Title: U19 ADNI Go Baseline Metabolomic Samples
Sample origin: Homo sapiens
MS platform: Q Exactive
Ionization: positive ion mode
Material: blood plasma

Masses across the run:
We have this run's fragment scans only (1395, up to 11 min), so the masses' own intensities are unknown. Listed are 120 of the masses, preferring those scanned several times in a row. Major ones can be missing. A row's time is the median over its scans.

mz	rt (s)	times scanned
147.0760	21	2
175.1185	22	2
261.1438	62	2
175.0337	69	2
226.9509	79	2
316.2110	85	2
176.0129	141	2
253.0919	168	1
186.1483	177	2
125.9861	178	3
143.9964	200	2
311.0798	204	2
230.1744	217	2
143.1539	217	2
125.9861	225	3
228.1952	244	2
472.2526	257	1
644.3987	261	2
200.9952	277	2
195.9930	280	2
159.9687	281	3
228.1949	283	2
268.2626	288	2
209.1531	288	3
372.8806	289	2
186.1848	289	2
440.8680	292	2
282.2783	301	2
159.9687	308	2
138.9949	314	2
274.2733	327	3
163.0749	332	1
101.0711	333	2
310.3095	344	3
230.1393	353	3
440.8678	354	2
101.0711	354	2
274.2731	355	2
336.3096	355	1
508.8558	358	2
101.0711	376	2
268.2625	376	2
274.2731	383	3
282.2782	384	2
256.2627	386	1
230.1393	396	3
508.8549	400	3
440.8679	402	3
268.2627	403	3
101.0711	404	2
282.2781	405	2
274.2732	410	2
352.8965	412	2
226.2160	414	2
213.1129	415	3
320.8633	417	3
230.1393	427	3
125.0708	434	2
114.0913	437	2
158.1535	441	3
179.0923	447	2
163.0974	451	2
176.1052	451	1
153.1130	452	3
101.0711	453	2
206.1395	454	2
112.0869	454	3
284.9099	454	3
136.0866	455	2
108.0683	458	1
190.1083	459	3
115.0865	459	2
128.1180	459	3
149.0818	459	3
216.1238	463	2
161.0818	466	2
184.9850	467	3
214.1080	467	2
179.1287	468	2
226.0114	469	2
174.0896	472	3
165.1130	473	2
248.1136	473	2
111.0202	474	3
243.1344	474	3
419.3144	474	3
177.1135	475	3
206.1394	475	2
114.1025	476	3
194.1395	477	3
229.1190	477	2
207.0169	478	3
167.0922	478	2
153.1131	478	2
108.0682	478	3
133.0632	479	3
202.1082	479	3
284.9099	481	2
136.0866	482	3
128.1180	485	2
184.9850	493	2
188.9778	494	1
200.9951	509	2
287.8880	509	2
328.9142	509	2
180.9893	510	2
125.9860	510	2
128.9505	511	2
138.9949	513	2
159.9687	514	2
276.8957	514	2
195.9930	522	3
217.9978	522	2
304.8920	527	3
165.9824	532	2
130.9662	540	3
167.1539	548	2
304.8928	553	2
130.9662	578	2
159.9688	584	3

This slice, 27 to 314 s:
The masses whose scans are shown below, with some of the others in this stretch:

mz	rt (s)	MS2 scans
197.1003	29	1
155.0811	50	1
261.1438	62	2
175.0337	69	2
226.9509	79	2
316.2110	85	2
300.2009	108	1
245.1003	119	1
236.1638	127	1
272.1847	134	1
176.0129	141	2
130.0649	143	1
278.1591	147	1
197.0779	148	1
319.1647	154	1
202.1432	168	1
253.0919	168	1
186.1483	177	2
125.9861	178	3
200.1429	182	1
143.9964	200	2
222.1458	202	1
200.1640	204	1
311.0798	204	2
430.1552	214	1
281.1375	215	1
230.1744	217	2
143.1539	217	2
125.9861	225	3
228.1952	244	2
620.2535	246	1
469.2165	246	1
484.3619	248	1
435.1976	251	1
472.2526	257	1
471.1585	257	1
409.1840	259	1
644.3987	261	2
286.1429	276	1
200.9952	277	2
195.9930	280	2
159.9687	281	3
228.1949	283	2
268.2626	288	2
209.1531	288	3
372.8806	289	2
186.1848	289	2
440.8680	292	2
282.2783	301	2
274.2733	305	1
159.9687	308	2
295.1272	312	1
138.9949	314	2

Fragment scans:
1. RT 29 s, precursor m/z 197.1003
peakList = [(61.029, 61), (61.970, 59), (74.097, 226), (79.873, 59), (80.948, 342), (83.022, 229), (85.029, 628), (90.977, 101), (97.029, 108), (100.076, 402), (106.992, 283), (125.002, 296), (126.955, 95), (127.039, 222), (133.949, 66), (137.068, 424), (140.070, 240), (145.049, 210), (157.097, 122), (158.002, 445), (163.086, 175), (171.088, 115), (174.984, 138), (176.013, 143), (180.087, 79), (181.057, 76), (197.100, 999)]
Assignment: Fragments with one fitting formula: 100.076 C5H10NO+.

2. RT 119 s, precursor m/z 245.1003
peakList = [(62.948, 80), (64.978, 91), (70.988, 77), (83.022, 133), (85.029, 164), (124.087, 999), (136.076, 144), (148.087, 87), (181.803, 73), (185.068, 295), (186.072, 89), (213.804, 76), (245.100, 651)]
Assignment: Fragments with one fitting formula: 148.087 C8H10N3+, 136.076 C8H10NO+, 124.087 C6H10N3+. Tentative formulas, best first: C10H14N4NaO2+, score 0.09.

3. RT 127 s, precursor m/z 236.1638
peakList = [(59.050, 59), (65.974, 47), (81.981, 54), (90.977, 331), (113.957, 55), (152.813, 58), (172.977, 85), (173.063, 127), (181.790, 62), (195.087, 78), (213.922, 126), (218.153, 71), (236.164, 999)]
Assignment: Best ion formula, uncertain: C14H22NO2+.

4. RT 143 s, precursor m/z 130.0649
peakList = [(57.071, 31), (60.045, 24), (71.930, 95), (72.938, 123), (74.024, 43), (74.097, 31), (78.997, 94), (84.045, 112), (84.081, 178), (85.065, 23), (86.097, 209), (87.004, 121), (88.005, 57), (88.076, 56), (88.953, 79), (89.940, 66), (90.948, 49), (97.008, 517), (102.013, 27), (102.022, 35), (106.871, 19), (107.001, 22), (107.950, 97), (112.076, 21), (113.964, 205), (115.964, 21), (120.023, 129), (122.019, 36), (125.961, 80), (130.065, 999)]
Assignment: Composition C9H8N+; not identified further. May be an in-source fragment. Some main peaks are unassigned, so the spectrum may be mixed.

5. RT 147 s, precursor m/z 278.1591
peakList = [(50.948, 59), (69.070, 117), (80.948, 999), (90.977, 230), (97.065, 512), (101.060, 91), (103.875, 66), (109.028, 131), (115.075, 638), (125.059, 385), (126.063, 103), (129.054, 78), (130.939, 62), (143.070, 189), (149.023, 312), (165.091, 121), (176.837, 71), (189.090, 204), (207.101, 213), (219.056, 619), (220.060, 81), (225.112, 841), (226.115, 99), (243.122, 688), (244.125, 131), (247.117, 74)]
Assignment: Likely formula C12H20O6 ([M+NH4]+, ion C12H24NO6+). A better scan would help confirm this. (p = 0.92).
Peak formulas, by exact mass: m/z 69.070 C5H9+ | m/z 97.065 C6H9O+ loss of C6H15NO5 | m/z 101.060 C5H9O2+ loss of C7H15NO4 | m/z 109.028 C6H5O2+ | m/z 115.075 C6H11O2+ loss of C6H13NO4 | m/z 125.059 C7H9O2+ | m/z 129.054 C6H9O3+ loss of C6H15NO3 | m/z 143.070 C7H11O3+ loss of C5H13NO3 | m/z 149.023 C8H5O3+ | m/z 165.091 C10H13O2+ | m/z 189.090 C12H13O2+ | m/z 207.101 C12H15O3+ | m/z 225.112 C12H17O4+ loss of 2 H2O + NH3 | m/z 243.122 C12H19O5+ loss of H2O + NH3 | m/z 247.117 C11H19O6+ loss of CH5N

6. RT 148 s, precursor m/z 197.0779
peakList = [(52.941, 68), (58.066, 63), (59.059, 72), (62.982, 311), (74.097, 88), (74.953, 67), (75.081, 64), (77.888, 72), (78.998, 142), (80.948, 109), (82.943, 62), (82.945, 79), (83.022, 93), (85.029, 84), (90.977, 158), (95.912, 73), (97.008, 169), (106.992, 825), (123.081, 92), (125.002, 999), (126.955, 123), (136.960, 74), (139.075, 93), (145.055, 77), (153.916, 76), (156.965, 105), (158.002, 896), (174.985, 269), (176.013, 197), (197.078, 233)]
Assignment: Not annotated.

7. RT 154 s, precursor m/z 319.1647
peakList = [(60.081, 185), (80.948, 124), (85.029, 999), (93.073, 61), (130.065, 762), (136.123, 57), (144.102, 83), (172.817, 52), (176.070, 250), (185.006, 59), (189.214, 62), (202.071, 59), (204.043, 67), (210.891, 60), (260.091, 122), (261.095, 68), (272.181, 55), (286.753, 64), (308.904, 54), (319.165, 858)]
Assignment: [M+H]+ of C17H22N2O4; best candidate, uncertain: C[N+](C)(C)CC(CC(=O)[O-])OC(=O)Cc1c[nH]c2ccccc12. (p = 0.59).
Chance of each structure for C17H22N2O4 [M+H]+: C[N+](C)(C)CC(CC(=O)[O-])OC(=O)Cc1c[nH]c2ccccc12 (0.59) | none of these (0.41)
Peak formulas, by exact mass: m/z 60.081 C3H10N+ | m/z 85.029 C4H5O2+ | m/z 130.065 C9H8N+ loss of C8H15NO4 | m/z 144.102 C7H14NO2+ loss of C10H9NO2 | m/z 176.070 C10H10NO2+ loss of C7H13NO2 | m/z 260.091 C14H14NO4+ loss of C3H9N | m/z 319.165 C17H23N2O4+ precursor

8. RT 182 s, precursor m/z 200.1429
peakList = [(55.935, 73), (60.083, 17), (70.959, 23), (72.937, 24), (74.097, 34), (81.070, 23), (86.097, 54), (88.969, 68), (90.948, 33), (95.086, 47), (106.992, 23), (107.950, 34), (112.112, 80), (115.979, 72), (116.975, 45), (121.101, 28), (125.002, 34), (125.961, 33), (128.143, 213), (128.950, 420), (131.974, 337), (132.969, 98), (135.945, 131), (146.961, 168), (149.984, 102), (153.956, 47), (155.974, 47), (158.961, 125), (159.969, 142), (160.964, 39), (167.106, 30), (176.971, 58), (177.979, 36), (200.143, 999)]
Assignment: Reads as inorganic or metal-containing ion. (p = 0.80)

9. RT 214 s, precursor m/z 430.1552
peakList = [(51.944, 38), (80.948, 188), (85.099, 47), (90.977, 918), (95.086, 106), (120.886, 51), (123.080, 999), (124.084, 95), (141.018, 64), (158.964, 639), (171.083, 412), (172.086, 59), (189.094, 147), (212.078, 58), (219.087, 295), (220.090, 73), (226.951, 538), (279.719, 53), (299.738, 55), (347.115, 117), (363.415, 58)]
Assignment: Fragments with one fitting formula: 141.018 C6H5O4+, 123.080 C8H11O+.

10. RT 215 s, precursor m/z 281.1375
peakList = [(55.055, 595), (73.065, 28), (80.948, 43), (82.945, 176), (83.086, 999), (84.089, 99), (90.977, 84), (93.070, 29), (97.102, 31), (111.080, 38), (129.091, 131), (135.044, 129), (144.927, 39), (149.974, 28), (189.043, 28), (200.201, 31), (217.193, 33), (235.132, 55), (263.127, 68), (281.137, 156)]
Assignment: [M+H]+ of C15H20O5; a weak lead is 3-(4-carboxy-4-methylpentoxy)-4-methylbenzoic acid, Cc1ccc(C(=O)O)cc1OCCCC(C)(C)C(=O)O or something close to it. (p = 0.52). Likely class: Benzene and substituted derivatives.
Chance of each structure for C15H20O5 [M+H]+: 3-(4-carboxy-4-methylpentoxy)-4-methylbenzoic acid, Cc1ccc(C(=O)O)cc1OCCCC(C)(C)C(=O)O (0.41) | none of these (0.59)
Peak formulas, by exact mass: m/z 55.055 C4H7+ | m/z 83.086 C6H11+ loss of C9H10O5 | m/z 129.091 C7H13O2+ loss of C8H8O3 | m/z 135.044 C8H7O2+ loss of C7H14O3 | m/z 235.132 C14H19O3+ loss of CH2O2 | m/z 263.127 C15H19O4+ loss of H2O | m/z 281.137 C15H21O5+ precursor

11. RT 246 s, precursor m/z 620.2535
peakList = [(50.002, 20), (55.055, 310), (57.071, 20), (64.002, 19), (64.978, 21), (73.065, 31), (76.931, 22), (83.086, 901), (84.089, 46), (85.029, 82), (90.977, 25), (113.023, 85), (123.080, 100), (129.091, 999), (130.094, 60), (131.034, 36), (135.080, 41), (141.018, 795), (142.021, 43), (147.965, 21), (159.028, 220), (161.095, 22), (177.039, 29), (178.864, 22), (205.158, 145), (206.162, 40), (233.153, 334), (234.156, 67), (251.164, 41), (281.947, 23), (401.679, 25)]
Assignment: Tentative formulas, best first: C27H42NO15+, score 0.77. If right, neutral C27H38O15, [M+NH4]+. Under C27H42NO15+: fragment formulas: 251.164 C15H23O3+, 233.153 C15H21O2+, 205.158 C14H21O+, 159.028 C6H7O5+, 141.018 C6H5O4+, 135.080 C9H11O+, 129.091 C7H13O2+, 123.080 C8H11O+, 113.023 C5H5O3+, 85.029 C4H5O2+, 83.086 C6H11+, 55.055 C4H7+.

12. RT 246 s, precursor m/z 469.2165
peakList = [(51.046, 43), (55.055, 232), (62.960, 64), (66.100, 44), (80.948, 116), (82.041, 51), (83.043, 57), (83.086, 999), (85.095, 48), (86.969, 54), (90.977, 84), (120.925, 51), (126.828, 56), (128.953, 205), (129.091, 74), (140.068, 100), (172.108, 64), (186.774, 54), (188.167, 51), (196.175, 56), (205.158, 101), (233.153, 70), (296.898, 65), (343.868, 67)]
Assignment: Fragments with one fitting formula: 172.108 C7H14N3O2+, 129.091 C7H13O2+, 83.086 C6H11+. Tentative formulas, best first: C22H33N2O9+, score 0.09.

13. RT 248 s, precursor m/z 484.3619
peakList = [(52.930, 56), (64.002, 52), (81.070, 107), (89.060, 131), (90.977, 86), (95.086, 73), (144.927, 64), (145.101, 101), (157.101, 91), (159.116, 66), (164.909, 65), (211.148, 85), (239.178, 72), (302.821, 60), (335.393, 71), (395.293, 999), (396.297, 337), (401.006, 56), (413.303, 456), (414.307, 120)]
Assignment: [M+NH4]+ of C27H46O6; probably CC(CCCC(C)C1CCC2C3C(O)CC4CC(O)C(O)CC4(C)C3CC(O)C12C)C(=O)O or a near isomer. (p = 0.72). Likely class: Steroids and steroid derivatives.
Chance of each structure for C27H46O6 [M+NH4]+: CC(CCCC(C)C1CCC2C3C(O)CC4CC(O)C(O)CC4(C)C3CC(O)C12C)C(=O)O (0.22) | CC(CCCC(C)C1CCC2C3C(O)C(O)C4CC(O)CCC4(C)C3CC(O)C12C)C(=O)O (0.08) | none of these (0.70)
Peak formulas, by exact mass: m/z 81.070 C6H9+ | m/z 95.086 C7H11+ | m/z 145.101 C11H13+ | m/z 157.101 C12H13+ | m/z 159.116 C12H15+ | m/z 211.148 C16H19+ | m/z 395.293 C27H39O2+

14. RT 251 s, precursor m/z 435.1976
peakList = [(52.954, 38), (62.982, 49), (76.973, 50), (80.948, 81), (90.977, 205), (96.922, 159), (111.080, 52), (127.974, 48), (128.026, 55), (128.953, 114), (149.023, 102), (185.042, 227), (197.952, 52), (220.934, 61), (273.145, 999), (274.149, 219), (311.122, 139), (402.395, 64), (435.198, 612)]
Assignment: Likely formula C21H32O8 ([M+Na]+, ion C21H32NaO8+). (p = 0.76).
Peak formulas, by exact mass: m/z 111.080 C7H11O+ | m/z 149.023 C8H5O3+ | m/z 185.042 C6H10NaO5+ | m/z 273.145 C15H22NaO3+ loss of C6H10O5 | m/z 435.198 C21H32NaO8+ precursor

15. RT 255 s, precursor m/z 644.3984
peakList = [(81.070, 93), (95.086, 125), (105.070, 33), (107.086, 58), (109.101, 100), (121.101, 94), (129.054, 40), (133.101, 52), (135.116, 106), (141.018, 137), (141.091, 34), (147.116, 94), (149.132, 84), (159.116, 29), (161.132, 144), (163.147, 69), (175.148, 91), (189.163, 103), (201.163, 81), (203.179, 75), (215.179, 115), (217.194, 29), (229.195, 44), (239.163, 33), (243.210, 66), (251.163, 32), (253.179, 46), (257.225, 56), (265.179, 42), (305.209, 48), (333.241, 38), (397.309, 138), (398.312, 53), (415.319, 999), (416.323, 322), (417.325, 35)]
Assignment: Likely formula C33H54O11 ([M+NH4]+, ion C33H58NO11+). (p = 0.88). Likely class: Steroids and steroid derivatives.
Peak formulas, by exact mass: m/z 81.070 C6H9+ | m/z 95.086 C7H11+ | m/z 107.086 C8H11+ | m/z 109.101 C8H13+ | m/z 121.101 C9H13+ | m/z 129.054 C6H9O3+ | m/z 133.101 C10H13+ | m/z 135.116 C10H15+ | m/z 141.018 C6H5O4+ | m/z 147.116 C11H15+ | m/z 149.132 C11H17+ | m/z 161.132 C12H17+ | m/z 163.147 C12H19+ | m/z 175.148 C13H19+ | m/z 189.163 C14H21+ | m/z 201.163 C15H21+ | m/z 203.179 C15H23+ | m/z 215.179 C16H23+ | m/z 229.195 C17H25+ | m/z 243.210 C18H27+ | m/z 253.179 C15H25O3+ | m/z 257.225 C19H29+ | m/z 265.179 C16H25O3+ | m/z 415.319 C27H43O3+

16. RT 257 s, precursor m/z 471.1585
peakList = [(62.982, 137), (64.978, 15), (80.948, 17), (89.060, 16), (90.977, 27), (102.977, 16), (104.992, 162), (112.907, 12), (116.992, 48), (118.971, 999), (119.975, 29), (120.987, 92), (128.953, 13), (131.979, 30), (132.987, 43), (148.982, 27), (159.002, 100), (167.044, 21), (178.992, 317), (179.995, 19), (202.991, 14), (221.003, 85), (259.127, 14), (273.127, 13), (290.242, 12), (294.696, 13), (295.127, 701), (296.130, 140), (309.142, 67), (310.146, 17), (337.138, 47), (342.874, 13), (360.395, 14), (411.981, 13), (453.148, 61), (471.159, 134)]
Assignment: Mass differences fit C6H8O6 to 295.127. Tentative formulas, best first: C22H32O7PS+, score 0.09.

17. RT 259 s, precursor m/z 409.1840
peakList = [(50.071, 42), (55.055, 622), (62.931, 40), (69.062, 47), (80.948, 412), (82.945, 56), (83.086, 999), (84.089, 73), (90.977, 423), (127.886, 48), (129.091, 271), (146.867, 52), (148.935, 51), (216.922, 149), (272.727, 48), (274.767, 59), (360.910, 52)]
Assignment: Fragments with one fitting formula: 129.091 C7H13O2+, 83.086 C6H11+.

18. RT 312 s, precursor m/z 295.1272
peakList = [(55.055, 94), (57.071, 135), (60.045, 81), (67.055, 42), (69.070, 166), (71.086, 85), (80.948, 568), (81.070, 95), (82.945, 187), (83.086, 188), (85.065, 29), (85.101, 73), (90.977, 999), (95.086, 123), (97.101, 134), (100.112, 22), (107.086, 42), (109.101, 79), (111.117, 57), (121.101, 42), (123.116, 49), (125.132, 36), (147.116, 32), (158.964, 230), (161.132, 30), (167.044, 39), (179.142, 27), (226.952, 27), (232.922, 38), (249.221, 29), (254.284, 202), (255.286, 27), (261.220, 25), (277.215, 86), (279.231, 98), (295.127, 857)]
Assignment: Fragments with one fitting formula: 111.117 C8H15+, 109.101 C8H13+, 97.101 C7H13+, 95.086 C7H11+, 85.101 C6H13+, 83.086 C6H11+, 81.070 C6H9+.

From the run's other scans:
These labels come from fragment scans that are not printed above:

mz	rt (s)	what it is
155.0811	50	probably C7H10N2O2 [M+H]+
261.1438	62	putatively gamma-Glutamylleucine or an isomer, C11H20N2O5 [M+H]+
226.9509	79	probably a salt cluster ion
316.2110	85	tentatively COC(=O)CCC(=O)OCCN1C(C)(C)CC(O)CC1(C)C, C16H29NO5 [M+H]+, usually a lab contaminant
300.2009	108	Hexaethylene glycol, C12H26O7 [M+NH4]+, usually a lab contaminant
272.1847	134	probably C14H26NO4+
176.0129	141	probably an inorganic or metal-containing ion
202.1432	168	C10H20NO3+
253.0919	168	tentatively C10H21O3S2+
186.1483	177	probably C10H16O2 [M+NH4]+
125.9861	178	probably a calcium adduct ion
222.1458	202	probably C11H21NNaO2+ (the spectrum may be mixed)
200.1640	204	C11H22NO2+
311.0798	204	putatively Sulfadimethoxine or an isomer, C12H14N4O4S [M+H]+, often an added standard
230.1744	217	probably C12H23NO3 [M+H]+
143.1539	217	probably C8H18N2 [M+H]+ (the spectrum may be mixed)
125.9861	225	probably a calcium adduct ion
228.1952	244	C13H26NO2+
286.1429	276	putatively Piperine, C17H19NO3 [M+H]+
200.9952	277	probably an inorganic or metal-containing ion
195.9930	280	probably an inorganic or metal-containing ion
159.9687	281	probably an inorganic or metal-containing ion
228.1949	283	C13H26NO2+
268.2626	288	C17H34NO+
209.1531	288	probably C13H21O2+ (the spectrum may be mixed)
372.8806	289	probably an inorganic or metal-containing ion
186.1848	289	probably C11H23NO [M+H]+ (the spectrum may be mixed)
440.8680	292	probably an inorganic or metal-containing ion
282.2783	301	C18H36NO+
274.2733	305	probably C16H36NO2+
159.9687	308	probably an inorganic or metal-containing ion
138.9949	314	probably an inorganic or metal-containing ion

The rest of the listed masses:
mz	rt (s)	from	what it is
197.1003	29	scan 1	unknown
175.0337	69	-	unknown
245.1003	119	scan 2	unknown
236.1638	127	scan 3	tentatively C14H22NO2+
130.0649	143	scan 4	probably C9H8N+ (the spectrum may be mixed)
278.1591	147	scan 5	probably C12H20O6 [M+NH4]+
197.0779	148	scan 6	unknown
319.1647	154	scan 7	tentatively C[N+](C)(C)CC(CC(=O)[O-])OC(=O)Cc1c[nH]c2ccccc12, C17H22N2O4 [M+H]+
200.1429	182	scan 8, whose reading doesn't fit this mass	unknown
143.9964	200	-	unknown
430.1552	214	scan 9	unknown
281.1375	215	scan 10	tentatively 3-(4-carboxy-4-methylpentoxy)-4-methylbenzoic acid or an isomer, C15H20O5 [M+H]+
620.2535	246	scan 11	unknown
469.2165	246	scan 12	unknown
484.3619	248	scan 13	likely CC(CCCC(C)C1CCC2C3C(O)CC4CC(O)C(O)CC4(C)C3CC(O)C12C)C(=O)O or an isomer, C27H46O6 [M+NH4]+
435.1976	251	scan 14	probably C21H32O8 [M+Na]+
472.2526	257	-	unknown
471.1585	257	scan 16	unknown
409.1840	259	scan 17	unknown
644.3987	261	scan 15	probably C33H54O11 [M+NH4]+
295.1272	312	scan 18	unknown